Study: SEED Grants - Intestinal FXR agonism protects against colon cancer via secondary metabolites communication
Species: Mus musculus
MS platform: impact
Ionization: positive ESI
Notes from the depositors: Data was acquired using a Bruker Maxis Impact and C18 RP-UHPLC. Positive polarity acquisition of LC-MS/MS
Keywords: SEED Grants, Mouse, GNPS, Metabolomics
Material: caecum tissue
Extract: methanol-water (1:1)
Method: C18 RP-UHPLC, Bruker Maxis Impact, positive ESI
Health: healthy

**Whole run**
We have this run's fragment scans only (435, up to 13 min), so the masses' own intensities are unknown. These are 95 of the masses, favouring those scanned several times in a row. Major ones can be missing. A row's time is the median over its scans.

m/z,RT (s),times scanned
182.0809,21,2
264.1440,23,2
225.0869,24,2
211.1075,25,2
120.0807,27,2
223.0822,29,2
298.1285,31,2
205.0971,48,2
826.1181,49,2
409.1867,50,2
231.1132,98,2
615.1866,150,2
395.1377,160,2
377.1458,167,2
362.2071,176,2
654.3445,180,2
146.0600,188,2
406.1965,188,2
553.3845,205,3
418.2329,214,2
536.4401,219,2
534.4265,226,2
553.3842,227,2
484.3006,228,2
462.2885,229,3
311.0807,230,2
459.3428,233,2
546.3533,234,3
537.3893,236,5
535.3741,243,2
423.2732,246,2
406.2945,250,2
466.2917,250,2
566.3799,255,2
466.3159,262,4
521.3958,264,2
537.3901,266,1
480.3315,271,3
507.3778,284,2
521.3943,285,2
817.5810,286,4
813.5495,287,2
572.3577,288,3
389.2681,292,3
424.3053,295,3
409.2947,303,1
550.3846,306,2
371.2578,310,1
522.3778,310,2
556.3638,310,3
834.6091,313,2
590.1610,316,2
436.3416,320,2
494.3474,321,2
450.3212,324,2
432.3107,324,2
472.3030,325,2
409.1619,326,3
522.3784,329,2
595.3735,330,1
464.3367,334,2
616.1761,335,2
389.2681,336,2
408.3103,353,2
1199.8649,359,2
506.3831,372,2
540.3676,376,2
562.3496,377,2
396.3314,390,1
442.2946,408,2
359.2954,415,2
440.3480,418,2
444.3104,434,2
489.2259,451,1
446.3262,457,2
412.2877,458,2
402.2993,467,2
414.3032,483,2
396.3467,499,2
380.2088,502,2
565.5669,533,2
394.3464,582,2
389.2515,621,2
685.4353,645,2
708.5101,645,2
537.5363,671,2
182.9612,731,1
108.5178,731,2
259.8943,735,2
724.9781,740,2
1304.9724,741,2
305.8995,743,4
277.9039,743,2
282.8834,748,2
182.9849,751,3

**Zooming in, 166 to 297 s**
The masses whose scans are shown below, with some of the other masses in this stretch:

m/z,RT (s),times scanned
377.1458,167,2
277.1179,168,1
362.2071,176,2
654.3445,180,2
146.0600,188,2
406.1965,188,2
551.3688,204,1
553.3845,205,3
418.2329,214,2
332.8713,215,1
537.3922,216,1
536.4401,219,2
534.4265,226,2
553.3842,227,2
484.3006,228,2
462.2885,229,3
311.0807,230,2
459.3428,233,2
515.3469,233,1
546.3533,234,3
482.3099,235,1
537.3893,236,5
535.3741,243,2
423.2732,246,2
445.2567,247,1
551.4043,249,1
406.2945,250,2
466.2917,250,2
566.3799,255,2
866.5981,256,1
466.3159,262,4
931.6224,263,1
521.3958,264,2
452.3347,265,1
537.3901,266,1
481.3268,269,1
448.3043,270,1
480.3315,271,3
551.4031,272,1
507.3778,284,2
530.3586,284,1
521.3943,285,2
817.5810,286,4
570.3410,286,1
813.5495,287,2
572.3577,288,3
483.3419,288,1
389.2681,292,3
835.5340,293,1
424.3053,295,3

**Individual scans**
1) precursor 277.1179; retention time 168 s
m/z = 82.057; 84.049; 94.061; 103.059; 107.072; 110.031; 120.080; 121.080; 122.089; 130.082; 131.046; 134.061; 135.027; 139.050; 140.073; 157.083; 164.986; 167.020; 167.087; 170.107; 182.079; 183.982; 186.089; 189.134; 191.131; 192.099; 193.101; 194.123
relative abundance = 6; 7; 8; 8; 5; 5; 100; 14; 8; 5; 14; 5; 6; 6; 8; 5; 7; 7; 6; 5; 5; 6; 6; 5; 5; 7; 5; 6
The ion is C14H17N2O4+. Estimated probability 0.90. Class: Carboxylic acids and derivatives.
Candidates for C14H18N2O5 [M+H-H2O]+, with the chance of each: Glutamylphenylalanine, NC(CCC(=O)NC(Cc1ccccc1)C(=O)O)C(=O)O: 0.28; something else: 0.72
Fragment ions: m/z 139.050 C6H7N2O2+; m/z 134.061 C8H8NO+; m/z 131.046 C4H7N2O3+; m/z 120.080 C8H10N+

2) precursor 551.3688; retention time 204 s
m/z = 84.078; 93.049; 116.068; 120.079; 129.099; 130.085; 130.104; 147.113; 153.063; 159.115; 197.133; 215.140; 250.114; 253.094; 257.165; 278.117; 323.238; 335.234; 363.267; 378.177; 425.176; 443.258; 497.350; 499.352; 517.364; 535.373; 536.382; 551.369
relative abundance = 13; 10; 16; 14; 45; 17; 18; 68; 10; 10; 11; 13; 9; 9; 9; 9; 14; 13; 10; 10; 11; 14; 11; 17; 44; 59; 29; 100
Fragments with one fitting formula: 147.113 C6H15N2O2+. Formula: undetermined. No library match.

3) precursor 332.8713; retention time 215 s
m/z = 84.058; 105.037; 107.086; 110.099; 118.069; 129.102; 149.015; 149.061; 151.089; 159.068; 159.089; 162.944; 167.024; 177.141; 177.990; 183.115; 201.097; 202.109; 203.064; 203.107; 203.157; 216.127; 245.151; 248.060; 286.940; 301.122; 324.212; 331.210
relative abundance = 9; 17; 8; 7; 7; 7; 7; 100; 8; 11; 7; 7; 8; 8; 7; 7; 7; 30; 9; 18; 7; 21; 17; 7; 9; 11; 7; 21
Fragments with one fitting formula: 129.102 C6H13N2O+, 107.086 C8H11+. Formula: undetermined. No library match.

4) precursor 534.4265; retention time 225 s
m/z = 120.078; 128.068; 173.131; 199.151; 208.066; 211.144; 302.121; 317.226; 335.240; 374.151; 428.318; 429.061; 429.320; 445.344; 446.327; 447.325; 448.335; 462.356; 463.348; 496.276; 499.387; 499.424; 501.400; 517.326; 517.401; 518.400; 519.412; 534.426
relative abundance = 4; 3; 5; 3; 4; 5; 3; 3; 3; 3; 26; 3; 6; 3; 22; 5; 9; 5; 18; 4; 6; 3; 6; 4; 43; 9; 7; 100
Best ion formula, uncertain: C31H56N3O4+.

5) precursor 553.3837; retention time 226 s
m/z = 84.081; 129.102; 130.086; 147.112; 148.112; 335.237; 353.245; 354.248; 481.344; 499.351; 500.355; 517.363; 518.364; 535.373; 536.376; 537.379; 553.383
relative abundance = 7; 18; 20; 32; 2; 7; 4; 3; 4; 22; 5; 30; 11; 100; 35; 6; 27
Ion C30H53N2O7+, likely [M+H]+ of C30H52N2O7; structure open. Estimated probability 0.98. Class: Steroids and steroid derivatives.
Candidates for C30H52N2O7 [M+H]+, with the chance of each: CC(CCC(=O)NC(CCCCN)C(=O)O)C1CCC2C3C(O)C(O)C4CC(O)CCC4(C)C3CC(O)C12C (in silico): 0.18; something else: 0.82
Fragment ions: m/z 553.383 C30H53N2O7+ (precursor); m/z 535.373 C30H51N2O6+ (loss of H2O); m/z 517.363 C30H49N2O5+ (loss of 2 H2O); m/z 481.344 C30H45N2O3+; m/z 353.245 C19H33N2O4+; m/z 147.112 C6H15N2O2+; m/z 130.086 C6H12NO2+; m/z 129.102 C6H13N2O+; m/z 84.081 C5H10N+

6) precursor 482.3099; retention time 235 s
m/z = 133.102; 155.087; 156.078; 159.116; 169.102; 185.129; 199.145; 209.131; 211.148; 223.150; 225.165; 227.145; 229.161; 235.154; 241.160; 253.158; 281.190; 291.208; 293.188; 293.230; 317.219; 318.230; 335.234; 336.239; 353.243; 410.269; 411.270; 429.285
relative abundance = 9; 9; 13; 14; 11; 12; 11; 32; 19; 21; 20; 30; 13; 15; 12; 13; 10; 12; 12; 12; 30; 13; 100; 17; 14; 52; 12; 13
Fragments with one fitting formula: 133.102 C10H13+. Formula: undetermined. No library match.

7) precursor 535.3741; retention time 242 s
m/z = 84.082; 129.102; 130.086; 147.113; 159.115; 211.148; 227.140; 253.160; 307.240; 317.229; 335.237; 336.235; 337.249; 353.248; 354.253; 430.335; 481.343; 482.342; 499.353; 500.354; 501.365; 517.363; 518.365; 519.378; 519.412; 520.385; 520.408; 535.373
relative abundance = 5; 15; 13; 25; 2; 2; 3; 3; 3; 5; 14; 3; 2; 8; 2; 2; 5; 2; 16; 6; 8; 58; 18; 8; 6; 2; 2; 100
Ion C30H51N2O6+, likely [M+H]+ of C30H50N2O6; structure open. Estimated probability 0.94. Class: Steroids and steroid derivatives.
Candidates for C30H50N2O6 [M+H]+, with the chance of each: CC(CCC(=O)NC(CCCCN)C(=O)O)C1CCC2C3C(=O)CC4CC(O)CCC4(C)C3CC(O)C12C (in silico): 0.18; something else: 0.82
Fragment ions: m/z 535.373 C30H51N2O6+ (precursor); m/z 517.363 C30H49N2O5+ (loss of H2O); m/z 499.353 C30H47N2O4+ (loss of 2 H2O); m/z 481.343 C30H45N2O3+ (loss of 3 H2O); m/z 147.113 C6H15N2O2+; m/z 130.086 C6H12NO2+; m/z 129.102 C6H13N2O+

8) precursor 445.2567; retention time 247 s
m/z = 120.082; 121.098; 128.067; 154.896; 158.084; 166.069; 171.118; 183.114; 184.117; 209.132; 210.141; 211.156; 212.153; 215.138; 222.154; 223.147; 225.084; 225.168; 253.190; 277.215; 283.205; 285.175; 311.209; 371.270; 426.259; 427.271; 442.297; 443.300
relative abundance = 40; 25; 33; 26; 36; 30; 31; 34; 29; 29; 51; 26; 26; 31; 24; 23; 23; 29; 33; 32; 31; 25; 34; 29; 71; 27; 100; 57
Precursor loses C6H10O5 to 283.205. Formula: undetermined. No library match.

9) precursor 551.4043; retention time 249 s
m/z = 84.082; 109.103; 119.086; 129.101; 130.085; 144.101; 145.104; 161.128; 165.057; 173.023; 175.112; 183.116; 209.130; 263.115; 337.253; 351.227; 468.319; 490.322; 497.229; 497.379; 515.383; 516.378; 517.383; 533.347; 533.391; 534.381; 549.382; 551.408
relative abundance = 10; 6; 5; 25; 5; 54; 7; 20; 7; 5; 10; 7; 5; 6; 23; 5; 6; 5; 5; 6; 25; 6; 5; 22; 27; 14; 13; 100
The ion is C31H55N2O6+. Estimated probability 0.99.
Candidates for C31H54N2O6 [M+H]+, with the chance of each: Murecholamide, CC(=O)N(O)CCCCCNC(=O)CCC(C)C1CCC2C3C(O)CC4CC(O)CCC4(C)C3CC(O)C12C: 0.13; COC(=O)C(CCCCN)NC(=O)CCC(C)C1CCC2C3C(O)CC4CC(O)CCC4(C)C3CC(O)C12C (in silico): 0.04; something else: 0.83
Fragment ions: m/z 551.408 C31H55N2O6+ (precursor); m/z 534.381 C31H52NO6+ (loss of NH3); m/z 515.383 C31H51N2O4+ (loss of 2 H2O); m/z 468.319 C25H44N2O6+•; m/z 351.227 C19H31N2O4+; m/z 263.115 C14H17NO4+•; m/z 183.116 C14H15+; m/z 175.112 C12H15O+; m/z 165.057 C12H7N+•; m/z 161.128 C7H17N2O2+; m/z 144.101 C7H14NO2+; m/z 130.085 C6H12NO2+; m/z 129.101 C6H13N2O+; m/z 119.086 C9H11+; m/z 84.082 C5H10N+

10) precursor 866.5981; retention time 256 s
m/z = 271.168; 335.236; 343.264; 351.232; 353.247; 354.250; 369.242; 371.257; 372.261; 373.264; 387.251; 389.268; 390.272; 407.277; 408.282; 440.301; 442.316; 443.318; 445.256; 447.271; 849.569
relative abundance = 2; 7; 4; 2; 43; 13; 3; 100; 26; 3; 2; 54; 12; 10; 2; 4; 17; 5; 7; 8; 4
The ion is C48H84NO12+. This ion alone may not settle the call. Estimated probability 0.96.
Fragment ions: m/z 849.569 C48H81O12+ (loss of NH3); m/z 442.316 C24H44NO6+; m/z 440.301 C24H42NO6+; m/z 407.277 C24H39O5+; m/z 389.268 C24H37O4+; m/z 371.257 C24H35O3+; m/z 353.247 C24H33O2+; m/z 335.236 C24H31O+

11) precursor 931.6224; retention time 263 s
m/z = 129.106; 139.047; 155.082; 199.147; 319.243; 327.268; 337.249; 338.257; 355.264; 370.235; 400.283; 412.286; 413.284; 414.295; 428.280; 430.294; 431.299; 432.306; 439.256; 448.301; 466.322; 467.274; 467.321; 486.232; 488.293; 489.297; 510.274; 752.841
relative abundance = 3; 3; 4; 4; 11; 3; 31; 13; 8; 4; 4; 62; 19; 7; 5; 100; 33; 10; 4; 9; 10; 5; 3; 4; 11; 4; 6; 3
The ion is C52H87N2O12+. Estimated probability 1.00. Class: Steroids and steroid derivatives.
Fragment ions: m/z 488.293 C35H38NO+; m/z 448.301 C33H38N+; m/z 430.294 C26H40NO4+; m/z 428.280 C26H38NO4+; m/z 413.284 C30H37O+; m/z 412.286 C26H38NO3+; m/z 355.264 C24H35O2+; m/z 338.257 C19H34N2O3+•; m/z 337.249 C19H33N2O3+; m/z 319.243 C24H31+

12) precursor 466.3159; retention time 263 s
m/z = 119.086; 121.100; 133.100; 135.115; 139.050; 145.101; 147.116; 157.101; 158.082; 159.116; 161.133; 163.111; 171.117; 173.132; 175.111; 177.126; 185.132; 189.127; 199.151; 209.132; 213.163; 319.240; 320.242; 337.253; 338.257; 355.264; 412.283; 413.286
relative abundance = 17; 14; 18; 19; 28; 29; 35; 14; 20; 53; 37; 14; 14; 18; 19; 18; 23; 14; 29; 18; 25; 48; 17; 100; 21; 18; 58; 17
Putatively glycohyocholic acid (C26H43NO6, [M+H]+): C12CC(O)CCC1(C)C1CCC3(C)C(C(C)CCC(=O)NCC(=O)O)CCC3C1C(O)C2O. Class: Steroids and steroid derivatives.
Fragment ions: m/z 412.283 C26H38NO3+ (loss of 3 H2O); m/z 355.264 C24H35O2+; m/z 337.253 C24H33O+; m/z 213.163 C16H21+; m/z 209.132 C16H17+; m/z 189.127 C13H17O+; m/z 185.132 C14H17+; m/z 173.132 C13H17+; m/z 171.117 C13H15+; m/z 163.111 C11H15O+; m/z 161.133 C12H17+; m/z 159.116 C12H15+; m/z 158.082 C7H12NO3+; m/z 157.101 C12H13+; m/z 147.116 C11H15+; m/z 145.101 C11H13+; m/z 121.100 C9H13+

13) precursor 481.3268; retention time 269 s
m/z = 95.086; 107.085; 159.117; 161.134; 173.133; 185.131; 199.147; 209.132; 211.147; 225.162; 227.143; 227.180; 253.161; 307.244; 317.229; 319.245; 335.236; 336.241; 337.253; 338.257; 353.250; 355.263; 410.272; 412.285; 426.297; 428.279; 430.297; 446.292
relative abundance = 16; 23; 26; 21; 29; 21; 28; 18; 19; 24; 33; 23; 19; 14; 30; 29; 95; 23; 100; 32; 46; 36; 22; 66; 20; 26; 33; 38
The ion is C26H45N2O6+. This ion alone may not settle the call. Estimated probability 0.94.
Fragment ions: m/z 428.279 C26H38NO4+ (loss of 2 H2O + NH3); m/z 426.297 C24H42O6+•; m/z 355.263 C24H35O2+; m/z 337.253 C24H33O+; m/z 335.236 C24H31O+; m/z 227.180 C17H23+; m/z 227.143 C16H19O+; m/z 211.147 C16H19+; m/z 209.132 C16H17+; m/z 199.147 C15H19+; m/z 173.133 C13H17+; m/z 159.117 C12H15+; m/z 107.085 C8H11+; m/z 95.086 C7H11+

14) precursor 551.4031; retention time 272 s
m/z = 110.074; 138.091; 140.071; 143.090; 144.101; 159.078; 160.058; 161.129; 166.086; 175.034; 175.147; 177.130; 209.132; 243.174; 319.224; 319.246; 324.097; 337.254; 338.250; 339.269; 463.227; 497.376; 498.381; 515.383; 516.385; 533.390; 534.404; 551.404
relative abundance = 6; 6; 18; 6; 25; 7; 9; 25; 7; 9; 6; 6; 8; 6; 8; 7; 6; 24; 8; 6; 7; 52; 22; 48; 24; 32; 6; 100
Ion C31H55N2O6+, likely [M+H]+ of C31H54N2O6; structure open.

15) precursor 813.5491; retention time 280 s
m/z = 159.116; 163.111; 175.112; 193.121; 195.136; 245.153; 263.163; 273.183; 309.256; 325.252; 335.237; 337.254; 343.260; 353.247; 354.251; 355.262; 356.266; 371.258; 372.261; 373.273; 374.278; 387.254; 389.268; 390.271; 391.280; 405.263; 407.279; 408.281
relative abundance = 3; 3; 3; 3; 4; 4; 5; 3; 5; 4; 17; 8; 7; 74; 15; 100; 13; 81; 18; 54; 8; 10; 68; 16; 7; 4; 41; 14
The ion is C48H77O10+. Estimated probability 1.00. Class: Steroids and steroid derivatives.
Fragment ions: m/z 407.279 C24H39O5+; m/z 389.268 C24H37O4+; m/z 387.254 C24H35O4+; m/z 373.273 C24H37O3+; m/z 371.258 C24H35O3+; m/z 355.262 C24H35O2+; m/z 353.247 C24H33O2+; m/z 337.254 C24H33O+; m/z 335.237 C24H31O+; m/z 325.252 C23H33O+; m/z 309.256 C23H33+; m/z 245.153 C16H21O2+

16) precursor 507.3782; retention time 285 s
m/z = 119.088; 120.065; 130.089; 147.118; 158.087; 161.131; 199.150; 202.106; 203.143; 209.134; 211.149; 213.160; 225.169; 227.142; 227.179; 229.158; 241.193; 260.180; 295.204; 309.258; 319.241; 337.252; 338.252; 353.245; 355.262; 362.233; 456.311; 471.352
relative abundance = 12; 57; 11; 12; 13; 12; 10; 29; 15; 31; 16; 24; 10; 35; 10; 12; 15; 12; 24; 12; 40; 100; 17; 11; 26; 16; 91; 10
Best ion formula, uncertain: C29H51N2O5+.

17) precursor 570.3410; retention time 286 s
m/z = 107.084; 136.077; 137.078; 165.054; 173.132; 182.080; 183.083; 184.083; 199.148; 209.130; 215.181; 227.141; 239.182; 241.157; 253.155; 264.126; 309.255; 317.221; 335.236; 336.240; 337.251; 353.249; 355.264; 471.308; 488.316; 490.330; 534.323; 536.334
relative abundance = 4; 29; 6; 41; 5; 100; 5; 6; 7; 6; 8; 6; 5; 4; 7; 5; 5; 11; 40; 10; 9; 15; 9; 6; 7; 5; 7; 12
Ion C33H48NO7+, likely [M+H]+ of C33H47NO7; structure open. Estimated probability 0.92. Class: Steroids and steroid derivatives.
Fragment ions: m/z 534.323 C33H44NO5+ (loss of 2 H2O); m/z 490.330 C32H44NO3+ (loss of CH4O4); m/z 488.316 C32H42NO3+; m/z 471.308 C29H43O5+ (loss of C4H5NO2); m/z 355.264 C24H35O2+; m/z 353.249 C24H33O2+; m/z 337.251 C24H33O+; m/z 335.236 C24H31O+; m/z 199.148 C15H19+; m/z 182.080 C9H12NO3+; m/z 173.132 C13H17+; m/z 165.054 C9H9O3+

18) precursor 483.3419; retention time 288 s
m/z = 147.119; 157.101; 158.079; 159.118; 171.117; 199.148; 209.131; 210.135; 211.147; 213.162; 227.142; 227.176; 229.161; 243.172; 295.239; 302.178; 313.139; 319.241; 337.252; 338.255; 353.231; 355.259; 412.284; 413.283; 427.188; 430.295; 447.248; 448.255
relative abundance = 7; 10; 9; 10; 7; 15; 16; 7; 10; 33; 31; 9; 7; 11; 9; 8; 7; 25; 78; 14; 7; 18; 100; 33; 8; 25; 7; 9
[M+NH4]+ of C26H43NO6: glycocholic acid, CC(CCC(=O)NCC(=O)O)C1CCC2C3C(O)CC4CC(O)CCC4(C)C3CC(O)C12C, or an isomer much like it. Estimated probability 0.95. Class: Steroids and steroid derivatives.
Candidates for C26H43NO6 [M+NH4]+, with the chance of each: glycocholic acid, CC(CCC(=O)NCC(=O)O)C1CCC2C3C(O)CC4CC(O)CCC4(C)C3CC(O)C12C: 0.29; CC(CCC(=O)NCC(=O)O)C1CCC2C3(O)CCC4CC(O)CCC4(C)C3CC(O)C12C: 0.07; something else: 0.64
Fragment ions: m/z 430.295 C26H40NO4+ (loss of 2 H2O + NH3); m/z 412.284 C26H38NO3+; m/z 355.259 C19H35N2O4+; m/z 353.231 C20H33O5+; m/z 337.252 C24H33O+; m/z 319.241 C24H31+; m/z 313.139 C14H21N2O6+; m/z 295.239 C17H31N2O2+; m/z 227.176 C12H23N2O2+; m/z 227.142 C16H19O+; m/z 199.148 C15H19+; m/z 171.117 C13H15+; m/z 157.101 C12H13+

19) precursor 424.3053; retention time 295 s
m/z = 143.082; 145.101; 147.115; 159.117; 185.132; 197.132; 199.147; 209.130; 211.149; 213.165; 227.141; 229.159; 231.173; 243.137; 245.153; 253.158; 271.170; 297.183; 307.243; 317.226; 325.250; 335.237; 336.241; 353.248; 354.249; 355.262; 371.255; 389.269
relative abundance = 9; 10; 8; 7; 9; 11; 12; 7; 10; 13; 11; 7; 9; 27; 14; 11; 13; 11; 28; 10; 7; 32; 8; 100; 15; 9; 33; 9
[M+NH4]+ of C24H38O5, probably 3-alpha-7-beta-12-keto, CC(CCC(=O)O)C1CCC2C3C(O)CC4CC(O)CCC4(C)C3CC(=O)C12C. Estimated probability 0.78. Class: Steroids and steroid derivatives.
Candidates for C24H38O5 [M+NH4]+, with the chance of each: 3-alpha-7-beta-12-keto, CC(CCC(=O)O)C1CCC2C3C(O)CC4CC(O)CCC4(C)C3CC(=O)C12C: 0.78; something else: 0.22
Fragment ions: m/z 389.269 C24H37O4+ (loss of H2O + NH3); m/z 353.248 C24H33O2+; m/z 335.237 C24H31O+; m/z 307.243 C23H31+; m/z 229.159 C16H21O+; m/z 211.149 C16H19+; m/z 197.132 C15H17+; m/z 185.132 C14H17+; m/z 159.117 C12H15+; m/z 145.101 C11H13+

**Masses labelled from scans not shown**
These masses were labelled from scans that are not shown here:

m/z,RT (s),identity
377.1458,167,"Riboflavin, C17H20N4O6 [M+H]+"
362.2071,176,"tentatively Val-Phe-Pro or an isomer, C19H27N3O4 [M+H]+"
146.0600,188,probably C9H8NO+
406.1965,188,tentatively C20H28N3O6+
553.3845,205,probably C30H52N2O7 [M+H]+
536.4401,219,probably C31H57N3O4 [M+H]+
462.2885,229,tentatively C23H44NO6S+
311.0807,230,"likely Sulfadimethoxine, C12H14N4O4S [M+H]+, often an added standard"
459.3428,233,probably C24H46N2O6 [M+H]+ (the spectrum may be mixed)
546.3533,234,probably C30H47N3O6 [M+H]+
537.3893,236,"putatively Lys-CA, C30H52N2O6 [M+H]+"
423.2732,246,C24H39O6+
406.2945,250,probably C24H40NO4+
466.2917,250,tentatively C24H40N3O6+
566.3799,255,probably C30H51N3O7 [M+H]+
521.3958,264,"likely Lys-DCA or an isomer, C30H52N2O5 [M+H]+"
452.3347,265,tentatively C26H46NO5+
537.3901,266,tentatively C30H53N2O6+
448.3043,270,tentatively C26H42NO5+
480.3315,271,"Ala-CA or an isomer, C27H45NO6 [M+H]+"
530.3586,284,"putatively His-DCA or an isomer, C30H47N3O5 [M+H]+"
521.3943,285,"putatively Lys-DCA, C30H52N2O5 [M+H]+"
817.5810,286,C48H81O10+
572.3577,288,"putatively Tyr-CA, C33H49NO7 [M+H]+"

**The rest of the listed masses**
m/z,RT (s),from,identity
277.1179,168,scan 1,C14H17N2O4+
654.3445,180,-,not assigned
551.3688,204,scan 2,not assigned
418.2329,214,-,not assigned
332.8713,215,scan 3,not assigned
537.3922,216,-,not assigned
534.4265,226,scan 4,tentatively C31H56N3O4+
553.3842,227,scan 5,probably C30H52N2O7 [M+H]+
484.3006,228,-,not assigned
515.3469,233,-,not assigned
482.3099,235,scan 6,not assigned
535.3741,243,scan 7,probably C30H50N2O6 [M+H]+
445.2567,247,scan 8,not assigned
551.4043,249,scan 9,C31H55N2O6+
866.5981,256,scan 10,probably C48H84NO12+
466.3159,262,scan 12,"putatively glycohyocholic acid, C26H43NO6 [M+H]+"
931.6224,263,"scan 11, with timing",probably [2M+H]+ of the molecule that gives 466.3159 (putatively glycohyocholic acid)
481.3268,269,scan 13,probably C26H45N2O6+
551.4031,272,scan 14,probably C31H54N2O6 [M+H]+
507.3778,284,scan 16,tentatively C29H51N2O5+
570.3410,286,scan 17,probably C33H47NO7 [M+H]+
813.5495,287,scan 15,C48H77O10+
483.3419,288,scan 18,"glycocholic acid or an isomer, C26H43NO6 [M+NH4]+"
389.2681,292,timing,probably [M+H-H2O]+ of the molecule that gives 424.3053 (likely 3-alpha-7-beta-12-keto)
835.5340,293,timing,probably [2M+Na]+ of the molecule that gives 424.3053 (likely 3-alpha-7-beta-12-keto)
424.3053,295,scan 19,"likely 3-alpha-7-beta-12-keto, C24H38O5 [M+NH4]+"

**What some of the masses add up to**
- At 262 s, 2 masses probably come from one molecule, putatively glycohyocholic acid (C26H43NO6): 466.3159 [M+H]+ and 931.6224 [2M+H]+.
- At 295 s, 3 masses probably come from one molecule, likely 3-alpha-7-beta-12-keto (C24H38O5): 424.3053 [M+NH4]+, 389.2681 [M+H-H2O]+ and 835.5340 [2M+Na]+.